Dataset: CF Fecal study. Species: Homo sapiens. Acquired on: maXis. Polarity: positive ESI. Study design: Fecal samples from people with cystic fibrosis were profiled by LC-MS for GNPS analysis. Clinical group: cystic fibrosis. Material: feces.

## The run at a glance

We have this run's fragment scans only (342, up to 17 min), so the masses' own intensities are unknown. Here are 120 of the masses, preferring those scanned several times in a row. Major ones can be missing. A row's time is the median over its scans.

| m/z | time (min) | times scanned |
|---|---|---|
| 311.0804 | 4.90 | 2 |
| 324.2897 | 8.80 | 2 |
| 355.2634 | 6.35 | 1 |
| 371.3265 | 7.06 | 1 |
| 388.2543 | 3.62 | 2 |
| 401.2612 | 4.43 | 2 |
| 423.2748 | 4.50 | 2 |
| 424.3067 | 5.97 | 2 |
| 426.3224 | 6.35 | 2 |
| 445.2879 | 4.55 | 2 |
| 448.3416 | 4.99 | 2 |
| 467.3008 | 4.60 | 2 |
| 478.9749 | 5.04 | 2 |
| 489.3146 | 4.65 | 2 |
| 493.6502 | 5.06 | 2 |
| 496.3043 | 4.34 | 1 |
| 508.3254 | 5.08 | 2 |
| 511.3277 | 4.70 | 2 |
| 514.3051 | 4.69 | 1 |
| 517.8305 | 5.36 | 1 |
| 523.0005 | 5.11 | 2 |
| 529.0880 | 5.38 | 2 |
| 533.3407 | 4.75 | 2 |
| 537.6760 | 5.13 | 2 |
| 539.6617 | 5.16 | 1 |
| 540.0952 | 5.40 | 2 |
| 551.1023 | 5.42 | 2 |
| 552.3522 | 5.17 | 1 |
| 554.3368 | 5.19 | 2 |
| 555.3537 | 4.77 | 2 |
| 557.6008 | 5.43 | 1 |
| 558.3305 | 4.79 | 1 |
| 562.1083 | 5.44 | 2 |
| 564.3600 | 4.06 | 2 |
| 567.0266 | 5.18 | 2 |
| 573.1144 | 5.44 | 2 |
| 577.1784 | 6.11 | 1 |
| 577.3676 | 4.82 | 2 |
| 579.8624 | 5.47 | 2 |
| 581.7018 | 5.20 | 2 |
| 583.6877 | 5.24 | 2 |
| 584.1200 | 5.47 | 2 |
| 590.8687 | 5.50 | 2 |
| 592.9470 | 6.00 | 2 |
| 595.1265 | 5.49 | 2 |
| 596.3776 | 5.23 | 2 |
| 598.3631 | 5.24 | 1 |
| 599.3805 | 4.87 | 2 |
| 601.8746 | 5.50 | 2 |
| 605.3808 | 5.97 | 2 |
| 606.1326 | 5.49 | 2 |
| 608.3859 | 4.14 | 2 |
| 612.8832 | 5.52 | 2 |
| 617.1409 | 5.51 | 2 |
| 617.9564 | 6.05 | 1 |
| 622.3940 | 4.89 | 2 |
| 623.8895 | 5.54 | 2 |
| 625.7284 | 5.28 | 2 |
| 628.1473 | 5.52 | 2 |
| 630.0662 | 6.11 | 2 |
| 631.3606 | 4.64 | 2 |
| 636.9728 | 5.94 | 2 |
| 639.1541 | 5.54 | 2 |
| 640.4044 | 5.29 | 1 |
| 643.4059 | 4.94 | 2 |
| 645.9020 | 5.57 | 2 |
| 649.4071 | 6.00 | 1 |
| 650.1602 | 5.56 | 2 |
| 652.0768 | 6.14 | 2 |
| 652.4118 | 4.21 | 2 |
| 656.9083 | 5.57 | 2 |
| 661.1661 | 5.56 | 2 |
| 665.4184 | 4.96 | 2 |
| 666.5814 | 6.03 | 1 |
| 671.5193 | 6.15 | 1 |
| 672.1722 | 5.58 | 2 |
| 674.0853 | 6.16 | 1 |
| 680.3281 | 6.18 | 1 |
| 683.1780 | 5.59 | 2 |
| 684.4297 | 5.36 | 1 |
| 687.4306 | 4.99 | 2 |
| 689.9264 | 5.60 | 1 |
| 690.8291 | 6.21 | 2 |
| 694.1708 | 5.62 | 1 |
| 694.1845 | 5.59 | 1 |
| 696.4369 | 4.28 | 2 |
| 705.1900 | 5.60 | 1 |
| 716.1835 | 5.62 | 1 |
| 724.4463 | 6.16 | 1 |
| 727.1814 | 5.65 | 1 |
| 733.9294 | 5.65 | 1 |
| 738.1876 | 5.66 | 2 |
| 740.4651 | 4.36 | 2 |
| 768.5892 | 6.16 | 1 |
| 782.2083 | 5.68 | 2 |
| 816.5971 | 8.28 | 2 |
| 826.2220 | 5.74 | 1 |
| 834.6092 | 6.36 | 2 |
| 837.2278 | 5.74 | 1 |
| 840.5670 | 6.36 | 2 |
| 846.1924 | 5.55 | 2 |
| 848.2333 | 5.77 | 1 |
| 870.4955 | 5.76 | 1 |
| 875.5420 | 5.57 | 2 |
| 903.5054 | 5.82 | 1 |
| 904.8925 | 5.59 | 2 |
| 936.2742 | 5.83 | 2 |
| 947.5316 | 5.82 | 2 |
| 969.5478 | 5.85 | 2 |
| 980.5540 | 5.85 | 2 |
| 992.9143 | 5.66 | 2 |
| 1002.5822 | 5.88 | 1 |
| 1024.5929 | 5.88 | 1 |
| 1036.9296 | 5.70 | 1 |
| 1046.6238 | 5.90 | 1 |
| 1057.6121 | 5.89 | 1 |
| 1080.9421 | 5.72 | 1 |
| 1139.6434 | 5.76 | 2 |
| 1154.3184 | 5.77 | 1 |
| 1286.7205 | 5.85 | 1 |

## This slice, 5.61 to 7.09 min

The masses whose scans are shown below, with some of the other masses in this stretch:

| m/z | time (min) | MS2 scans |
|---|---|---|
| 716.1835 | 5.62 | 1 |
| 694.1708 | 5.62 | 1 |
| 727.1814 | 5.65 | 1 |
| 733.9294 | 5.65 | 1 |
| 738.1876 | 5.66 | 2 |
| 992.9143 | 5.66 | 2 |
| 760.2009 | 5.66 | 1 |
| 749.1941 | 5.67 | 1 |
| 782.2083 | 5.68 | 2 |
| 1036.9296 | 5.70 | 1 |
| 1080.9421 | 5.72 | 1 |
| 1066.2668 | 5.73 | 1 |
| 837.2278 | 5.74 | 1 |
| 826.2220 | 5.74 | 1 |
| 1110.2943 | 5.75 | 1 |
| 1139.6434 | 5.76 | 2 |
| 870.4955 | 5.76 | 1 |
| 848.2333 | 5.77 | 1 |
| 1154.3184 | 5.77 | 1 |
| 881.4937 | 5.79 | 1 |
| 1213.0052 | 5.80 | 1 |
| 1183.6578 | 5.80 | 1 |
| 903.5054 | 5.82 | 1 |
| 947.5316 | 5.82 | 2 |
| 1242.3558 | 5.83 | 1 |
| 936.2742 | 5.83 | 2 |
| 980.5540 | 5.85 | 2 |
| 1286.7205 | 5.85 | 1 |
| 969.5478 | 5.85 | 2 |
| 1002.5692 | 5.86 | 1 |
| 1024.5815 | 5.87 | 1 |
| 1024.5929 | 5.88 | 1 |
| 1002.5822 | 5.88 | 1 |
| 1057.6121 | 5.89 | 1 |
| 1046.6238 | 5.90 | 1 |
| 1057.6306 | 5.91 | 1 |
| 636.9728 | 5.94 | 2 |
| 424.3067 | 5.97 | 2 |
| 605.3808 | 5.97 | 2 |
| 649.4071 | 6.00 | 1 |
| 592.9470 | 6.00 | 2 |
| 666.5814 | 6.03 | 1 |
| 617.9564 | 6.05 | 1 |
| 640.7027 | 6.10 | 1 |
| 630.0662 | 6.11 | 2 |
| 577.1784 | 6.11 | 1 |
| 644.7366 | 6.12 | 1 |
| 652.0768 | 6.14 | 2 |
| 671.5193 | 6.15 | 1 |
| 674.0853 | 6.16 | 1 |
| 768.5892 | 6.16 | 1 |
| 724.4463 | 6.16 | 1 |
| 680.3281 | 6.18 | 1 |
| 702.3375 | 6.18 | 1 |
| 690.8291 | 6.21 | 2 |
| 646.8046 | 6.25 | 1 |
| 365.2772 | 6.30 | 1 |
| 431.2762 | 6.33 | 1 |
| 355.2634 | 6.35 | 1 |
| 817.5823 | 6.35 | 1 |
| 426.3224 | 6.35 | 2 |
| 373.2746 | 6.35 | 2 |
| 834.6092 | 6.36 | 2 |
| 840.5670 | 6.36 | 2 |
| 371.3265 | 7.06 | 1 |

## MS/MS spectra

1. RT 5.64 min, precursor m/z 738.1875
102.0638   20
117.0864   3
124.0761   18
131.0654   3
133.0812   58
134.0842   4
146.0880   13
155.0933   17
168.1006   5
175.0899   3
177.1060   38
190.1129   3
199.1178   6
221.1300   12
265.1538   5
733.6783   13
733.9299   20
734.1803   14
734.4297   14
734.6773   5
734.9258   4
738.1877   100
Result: Formula only (level 4): C32H29F2N9O8S, [M+H]+.
Peak assignments: 175.0899 C7H15N2OS+ | 738.1877 precursor

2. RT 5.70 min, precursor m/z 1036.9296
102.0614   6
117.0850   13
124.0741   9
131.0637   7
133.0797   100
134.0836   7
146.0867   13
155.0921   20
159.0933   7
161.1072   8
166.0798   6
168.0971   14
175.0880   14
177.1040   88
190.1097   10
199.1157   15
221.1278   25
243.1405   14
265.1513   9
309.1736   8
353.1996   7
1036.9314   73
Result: Low-mass fragments fit 161.1072 C10H13N2+. No formula scored well. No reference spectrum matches.

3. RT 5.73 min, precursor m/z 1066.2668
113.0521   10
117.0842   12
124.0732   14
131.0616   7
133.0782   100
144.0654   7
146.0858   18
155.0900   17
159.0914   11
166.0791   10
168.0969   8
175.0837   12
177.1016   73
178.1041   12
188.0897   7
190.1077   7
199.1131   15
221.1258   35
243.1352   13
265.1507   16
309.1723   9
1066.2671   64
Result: Low-mass fragments fit 159.0914 C10H11N2+, 144.0654 C6H10NO3+. No formula scored well. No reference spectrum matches.

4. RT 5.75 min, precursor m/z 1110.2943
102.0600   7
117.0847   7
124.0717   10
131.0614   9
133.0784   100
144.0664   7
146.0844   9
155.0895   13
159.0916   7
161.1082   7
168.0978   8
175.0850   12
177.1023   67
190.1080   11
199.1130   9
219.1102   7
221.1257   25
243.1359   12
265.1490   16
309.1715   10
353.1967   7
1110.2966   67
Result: Low-mass fragments fit 159.0916 C10H11N2+, 144.0664 C6H10NO3+. No formula scored well. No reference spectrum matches.

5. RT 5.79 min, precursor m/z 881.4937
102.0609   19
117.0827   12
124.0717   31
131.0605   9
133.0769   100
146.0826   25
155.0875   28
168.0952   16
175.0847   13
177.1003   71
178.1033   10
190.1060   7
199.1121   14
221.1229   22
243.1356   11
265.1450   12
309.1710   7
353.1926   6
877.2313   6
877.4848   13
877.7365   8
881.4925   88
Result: No formula scored well. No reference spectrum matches.

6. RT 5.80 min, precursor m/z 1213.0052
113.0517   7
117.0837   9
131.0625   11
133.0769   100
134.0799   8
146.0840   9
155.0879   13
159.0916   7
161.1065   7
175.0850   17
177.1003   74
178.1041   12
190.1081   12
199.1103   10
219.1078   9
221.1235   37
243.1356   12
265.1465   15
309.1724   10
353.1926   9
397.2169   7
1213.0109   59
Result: Low-mass fragments fit 161.1065 C10H13N2+, 159.0916 C10H11N2+. No formula scored well. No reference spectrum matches.

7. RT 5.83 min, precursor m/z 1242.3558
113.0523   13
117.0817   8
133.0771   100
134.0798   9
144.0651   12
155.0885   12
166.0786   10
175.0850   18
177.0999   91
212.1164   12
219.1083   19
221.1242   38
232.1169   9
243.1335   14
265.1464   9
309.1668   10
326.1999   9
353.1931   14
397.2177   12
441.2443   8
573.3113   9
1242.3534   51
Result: Low-mass fragments fit 144.0651 C6H10NO3+. No formula scored well. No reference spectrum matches.

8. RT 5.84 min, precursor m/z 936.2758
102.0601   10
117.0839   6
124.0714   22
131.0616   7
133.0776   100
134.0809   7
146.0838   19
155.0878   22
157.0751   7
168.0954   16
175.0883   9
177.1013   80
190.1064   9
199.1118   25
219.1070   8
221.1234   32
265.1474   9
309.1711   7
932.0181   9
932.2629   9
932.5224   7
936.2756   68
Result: Low-mass fragments fit 157.0751 C10H9N2+. No formula scored well. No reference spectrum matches.

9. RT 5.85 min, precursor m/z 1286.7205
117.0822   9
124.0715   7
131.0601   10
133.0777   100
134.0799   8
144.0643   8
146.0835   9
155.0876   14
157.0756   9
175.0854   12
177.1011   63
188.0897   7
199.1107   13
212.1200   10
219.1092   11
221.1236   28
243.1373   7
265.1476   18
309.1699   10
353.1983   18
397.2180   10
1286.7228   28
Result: Low-mass fragments fit 157.0756 C10H9N2+. No formula scored well. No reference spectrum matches.

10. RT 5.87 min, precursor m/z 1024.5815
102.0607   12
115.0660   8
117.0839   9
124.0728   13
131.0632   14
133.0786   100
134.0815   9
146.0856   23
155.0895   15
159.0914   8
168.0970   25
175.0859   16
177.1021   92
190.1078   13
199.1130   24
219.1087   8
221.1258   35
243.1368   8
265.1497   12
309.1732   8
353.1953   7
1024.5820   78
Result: Low-mass fragments fit 159.0914 C10H11N2+. No formula scored well. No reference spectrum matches.

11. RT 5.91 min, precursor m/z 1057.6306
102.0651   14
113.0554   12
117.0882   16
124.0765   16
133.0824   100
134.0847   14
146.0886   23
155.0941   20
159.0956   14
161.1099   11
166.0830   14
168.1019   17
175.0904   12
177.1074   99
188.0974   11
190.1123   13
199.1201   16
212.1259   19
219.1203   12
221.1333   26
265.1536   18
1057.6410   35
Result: Low-mass fragments fit 102.0651 C3H8N3O+. No formula scored well. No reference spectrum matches.

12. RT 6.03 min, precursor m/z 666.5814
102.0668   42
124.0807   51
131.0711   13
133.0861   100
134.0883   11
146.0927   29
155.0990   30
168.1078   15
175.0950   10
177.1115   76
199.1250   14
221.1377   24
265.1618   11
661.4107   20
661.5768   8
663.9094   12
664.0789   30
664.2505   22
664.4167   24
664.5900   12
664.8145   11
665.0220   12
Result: No formula scored well. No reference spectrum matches.

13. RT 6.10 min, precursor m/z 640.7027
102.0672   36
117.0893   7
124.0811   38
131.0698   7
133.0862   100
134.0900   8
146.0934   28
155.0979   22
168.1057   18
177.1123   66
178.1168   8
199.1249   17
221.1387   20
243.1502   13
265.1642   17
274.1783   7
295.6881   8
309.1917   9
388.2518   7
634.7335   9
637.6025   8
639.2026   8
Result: No formula scored well. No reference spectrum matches.

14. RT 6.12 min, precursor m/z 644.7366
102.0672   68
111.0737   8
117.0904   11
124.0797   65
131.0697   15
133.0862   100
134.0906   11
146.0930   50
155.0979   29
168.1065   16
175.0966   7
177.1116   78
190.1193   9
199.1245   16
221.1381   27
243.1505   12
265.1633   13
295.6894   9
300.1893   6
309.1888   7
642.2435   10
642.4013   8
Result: No formula scored well. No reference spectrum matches.

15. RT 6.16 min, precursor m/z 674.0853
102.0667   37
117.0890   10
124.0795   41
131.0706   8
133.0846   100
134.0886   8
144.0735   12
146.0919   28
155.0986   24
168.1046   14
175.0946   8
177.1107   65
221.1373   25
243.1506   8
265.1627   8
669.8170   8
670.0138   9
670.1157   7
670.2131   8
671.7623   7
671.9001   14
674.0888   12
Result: No formula scored well. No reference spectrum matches.

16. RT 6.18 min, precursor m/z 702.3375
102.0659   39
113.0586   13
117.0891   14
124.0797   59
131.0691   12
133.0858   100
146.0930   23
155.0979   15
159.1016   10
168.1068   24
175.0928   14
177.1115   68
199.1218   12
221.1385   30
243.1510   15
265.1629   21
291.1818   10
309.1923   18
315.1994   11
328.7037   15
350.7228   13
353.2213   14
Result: Tentative formulas, best first: C38H43F3N7O3+, score 0.54; C40H46F2N3O6+, score 0.46. Top candidate: [M+H]+ of C38H42F3N7O3. Assuming C38H43F3N7O3+: assigned product ions: 159.1016 C8H15O3+, 102.0659 C3H8N3O+. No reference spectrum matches.

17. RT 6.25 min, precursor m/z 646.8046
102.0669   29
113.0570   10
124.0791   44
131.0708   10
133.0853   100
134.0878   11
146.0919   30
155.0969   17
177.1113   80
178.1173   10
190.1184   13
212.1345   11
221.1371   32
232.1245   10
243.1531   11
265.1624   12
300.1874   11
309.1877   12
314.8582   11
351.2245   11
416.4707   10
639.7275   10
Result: No formula scored well. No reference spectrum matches.

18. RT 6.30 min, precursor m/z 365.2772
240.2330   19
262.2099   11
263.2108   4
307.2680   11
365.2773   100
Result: [M+Na]+ of C19H38N2O3: Lauramidopropyl betaine, CCCCCCCCCCCC(=O)NCCC[N+](C)(C)CC(=O)[O-], or an isomer much like it.

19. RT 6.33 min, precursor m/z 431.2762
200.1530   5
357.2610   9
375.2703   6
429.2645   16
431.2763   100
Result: Ion formula C24H40NaO5+; adduct and structure open. This ion alone may not settle the call.

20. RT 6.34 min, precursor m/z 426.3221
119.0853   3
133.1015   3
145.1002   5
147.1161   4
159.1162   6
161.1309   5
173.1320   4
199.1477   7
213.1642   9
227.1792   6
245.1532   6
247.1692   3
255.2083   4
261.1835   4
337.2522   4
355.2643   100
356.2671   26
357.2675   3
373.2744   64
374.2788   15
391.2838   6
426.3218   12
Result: [M+NH4]+, C24H40O5, CC(CCC(=O)O)C1CCC2C3C(O)CC4CC(O)CCC4(C)C3CC(O)C12C, cholic acid [level 2]. Compound class: Steroids and steroid derivatives.
Peak assignments: 119.0853 C9H11+ | 145.1002 C11H13+ | 147.1161 C11H15+ | 159.1162 C12H15+ | 173.1320 C13H17+ | 199.1477 C15H19+ | 213.1642 C16H21+ | 227.1792 C17H23+ | 337.2522 C24H33O+ | 355.2643 C24H35O2+ | 373.2744 C24H37O3+ (loss of 2 H2O + NH3) | 391.2838 C24H39O4+ (loss of H2O + NH3) | 426.3218 precursor

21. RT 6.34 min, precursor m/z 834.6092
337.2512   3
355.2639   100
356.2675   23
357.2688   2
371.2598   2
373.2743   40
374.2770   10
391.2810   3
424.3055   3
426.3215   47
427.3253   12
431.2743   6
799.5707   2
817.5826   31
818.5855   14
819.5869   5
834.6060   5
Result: Comes out with scan 20, and the two masses fit one molecule, C24H40O5, as [M+NH4]+ there and [2M+NH4]+ here. The ion is then C48H84NO10+.
Peak assignments: 355.2639 C24H35O2+ | 373.2743 C24H37O3+ | 426.3215 C24H44NO5+ | 431.2743 C33H35+ | 817.5826 C48H81O10+ (loss of NH3) | 834.6060 precursor

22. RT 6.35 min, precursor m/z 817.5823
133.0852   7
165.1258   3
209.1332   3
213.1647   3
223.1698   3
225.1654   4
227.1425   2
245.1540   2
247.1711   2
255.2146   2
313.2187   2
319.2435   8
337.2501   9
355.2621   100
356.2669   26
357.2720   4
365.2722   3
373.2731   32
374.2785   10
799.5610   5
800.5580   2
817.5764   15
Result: Elutes with scan 20, and together they fit one molecule, C24H40O5, as [M+NH4]+ there and [2M+H]+ here. The ion is then C48H81O10+.
Peak assignments: 319.2435 C24H31+ | 337.2501 C24H33O+ | 355.2621 C24H35O2+ | 373.2731 C24H37O3+ | 817.5764 precursor

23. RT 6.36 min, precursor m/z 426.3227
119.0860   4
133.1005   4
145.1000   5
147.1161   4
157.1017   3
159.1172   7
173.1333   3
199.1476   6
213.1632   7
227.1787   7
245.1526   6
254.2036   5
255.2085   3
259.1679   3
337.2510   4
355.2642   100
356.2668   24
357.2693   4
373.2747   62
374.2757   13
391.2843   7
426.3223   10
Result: Putatively cholic acid (C24H40O5, [M+NH4]+): CC(CCC(=O)O)C1CCC2C3C(O)CC4CC(O)CCC4(C)C3CC(O)C12C. Class: Lipids and lipid-like molecules > Steroids and steroid derivatives.
Peak assignments: 119.0860 C9H11+ | 145.1000 C11H13+ | 147.1161 C11H15+ | 157.1017 C12H13+ | 159.1172 C12H15+ | 173.1333 C13H17+ | 199.1476 C15H19+ | 213.1632 C16H21+ | 227.1787 C17H23+ | 337.2510 C24H33O+ | 355.2642 C24H35O2+ | 373.2747 C24H37O3+ (loss of 2 H2O + NH3) | 391.2843 C24H39O4+ (loss of H2O + NH3) | 426.3223 precursor

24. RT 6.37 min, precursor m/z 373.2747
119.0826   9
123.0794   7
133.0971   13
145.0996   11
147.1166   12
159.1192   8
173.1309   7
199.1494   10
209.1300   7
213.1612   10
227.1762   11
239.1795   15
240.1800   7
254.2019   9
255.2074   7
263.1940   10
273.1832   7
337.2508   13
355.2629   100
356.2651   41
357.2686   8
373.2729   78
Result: Elutes with scan 20, and together they fit one molecule, C24H40O5, as [M+NH4]+ there and [M+H-2H2O]+ here. So this ion is probably C24H37O3+.
Peak assignments: 123.0794 C8H11O+ | 147.1166 C11H15+ | 239.1795 C18H23+ (loss of C6H14O3) | 273.1832 C18H25O2+ (loss of C6H12O) | 337.2508 C24H33O+ (loss of 2 H2O) | 355.2629 C24H35O2+ (loss of H2O) | 373.2729 precursor

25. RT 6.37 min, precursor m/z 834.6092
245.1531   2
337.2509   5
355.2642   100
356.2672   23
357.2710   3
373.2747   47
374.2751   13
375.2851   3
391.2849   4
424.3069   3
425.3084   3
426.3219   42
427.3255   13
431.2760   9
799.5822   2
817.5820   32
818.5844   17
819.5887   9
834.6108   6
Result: Appears at about the same time as scan 20, and the two masses fit one molecule, C24H40O5, as [M+NH4]+ there and [2M+NH4]+ here. So this ion is probably C48H84NO10+.
Peak assignments: 337.2509 C24H33O+ | 355.2642 C24H35O2+ | 373.2747 C24H37O3+ | 391.2849 C24H39O4+ | 426.3219 C24H44NO5+ | 431.2760 C26H39O5+ | 817.5820 C48H81O10+ (loss of NH3) | 818.5844 C48H82O10+• | 834.6108 precursor

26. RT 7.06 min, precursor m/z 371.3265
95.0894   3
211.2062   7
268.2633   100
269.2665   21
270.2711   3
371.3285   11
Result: Ion formula C21H43N2O3+; adduct and structure open. (p = 0.99).
Peak assignments: 211.2062 C14H27O+ (loss of C7H16N2O2) | 268.2633 C17H34NO+ (loss of C4H9NO2) | 371.3285 precursor

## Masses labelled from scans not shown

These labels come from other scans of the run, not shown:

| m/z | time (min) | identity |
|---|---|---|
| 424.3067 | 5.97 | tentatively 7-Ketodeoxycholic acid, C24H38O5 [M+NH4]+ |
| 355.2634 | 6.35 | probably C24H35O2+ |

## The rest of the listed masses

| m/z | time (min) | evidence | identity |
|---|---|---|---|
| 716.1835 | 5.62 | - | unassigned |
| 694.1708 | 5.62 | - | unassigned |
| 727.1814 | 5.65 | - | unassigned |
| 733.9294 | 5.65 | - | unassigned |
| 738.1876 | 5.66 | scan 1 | probably C32H29F2N9O8S [M+H]+ |
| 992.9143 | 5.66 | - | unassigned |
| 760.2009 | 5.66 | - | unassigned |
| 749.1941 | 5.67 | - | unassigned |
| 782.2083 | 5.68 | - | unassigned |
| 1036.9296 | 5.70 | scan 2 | unassigned |
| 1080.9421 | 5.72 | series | likely an ethoxylated polymer, in a series 44.026 Da apart in neutral mass |
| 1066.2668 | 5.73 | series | likely an ethoxylated polymer, in a series 44.026 Da apart in neutral mass |
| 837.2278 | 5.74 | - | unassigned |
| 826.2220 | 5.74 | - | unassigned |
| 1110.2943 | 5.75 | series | likely an ethoxylated polymer, in a series 44.026 Da apart in neutral mass |
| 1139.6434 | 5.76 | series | likely an ethoxylated polymer, in a series 44.026 Da apart in neutral mass |
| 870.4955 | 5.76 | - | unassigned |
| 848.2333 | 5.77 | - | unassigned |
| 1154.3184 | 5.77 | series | likely an ethoxylated polymer, in a series 44.026 Da apart in neutral mass |
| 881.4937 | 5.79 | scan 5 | unassigned |
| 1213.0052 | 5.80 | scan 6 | unassigned |
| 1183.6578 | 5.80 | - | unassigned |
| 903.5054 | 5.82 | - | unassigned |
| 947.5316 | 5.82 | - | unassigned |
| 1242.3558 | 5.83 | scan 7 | unassigned |
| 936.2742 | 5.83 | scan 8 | unassigned |
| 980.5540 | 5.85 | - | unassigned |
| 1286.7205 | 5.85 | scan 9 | unassigned |
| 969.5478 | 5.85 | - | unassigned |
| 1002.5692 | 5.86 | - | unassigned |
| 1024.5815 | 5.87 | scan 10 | unassigned |
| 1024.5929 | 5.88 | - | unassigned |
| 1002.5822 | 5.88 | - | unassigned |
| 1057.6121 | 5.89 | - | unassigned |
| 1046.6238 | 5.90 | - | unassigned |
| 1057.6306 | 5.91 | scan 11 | unassigned |
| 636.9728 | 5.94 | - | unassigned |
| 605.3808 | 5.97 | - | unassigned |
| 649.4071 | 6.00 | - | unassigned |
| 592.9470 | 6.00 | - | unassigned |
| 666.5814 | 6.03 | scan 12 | unassigned |
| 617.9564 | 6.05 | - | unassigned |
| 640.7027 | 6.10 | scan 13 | unassigned |
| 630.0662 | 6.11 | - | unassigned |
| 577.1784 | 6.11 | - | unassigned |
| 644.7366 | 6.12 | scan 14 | unassigned |
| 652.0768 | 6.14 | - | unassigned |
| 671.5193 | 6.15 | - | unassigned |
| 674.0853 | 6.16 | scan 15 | unassigned |
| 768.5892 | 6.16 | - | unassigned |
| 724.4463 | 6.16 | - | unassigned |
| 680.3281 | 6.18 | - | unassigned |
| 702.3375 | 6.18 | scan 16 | unassigned |
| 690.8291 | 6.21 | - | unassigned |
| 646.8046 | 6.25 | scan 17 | unassigned |
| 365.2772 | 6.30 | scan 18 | likely Lauramidopropyl betaine or an isomer, C19H38N2O3 [M+Na]+, usually a lab contaminant |
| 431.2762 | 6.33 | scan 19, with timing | probably [M+Na]+ of the molecule that gives 426.3224 (putatively cholic acid) |
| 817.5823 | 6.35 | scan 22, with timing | probably [2M+H]+ of the molecule that gives 426.3224 (putatively cholic acid) |
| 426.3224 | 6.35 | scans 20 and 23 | putatively cholic acid, C24H40O5 [M+NH4]+ |
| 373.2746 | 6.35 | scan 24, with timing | probably [M+H-2H2O]+ of the molecule that gives 426.3224 (putatively cholic acid) |
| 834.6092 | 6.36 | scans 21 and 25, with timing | probably [2M+NH4]+ of the molecule that gives 426.3224 (putatively cholic acid) |
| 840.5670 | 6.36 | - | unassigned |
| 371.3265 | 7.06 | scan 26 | C21H43N2O3+ |

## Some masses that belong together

- At 6.35 min, 5 masses probably come from one molecule, putatively cholic acid (C24H40O5): 426.3224 [M+NH4]+, 431.2762 [M+Na]+, 373.2746 [M+H-2H2O]+, 817.5823 [2M+H]+ and 834.6092 [2M+NH4]+.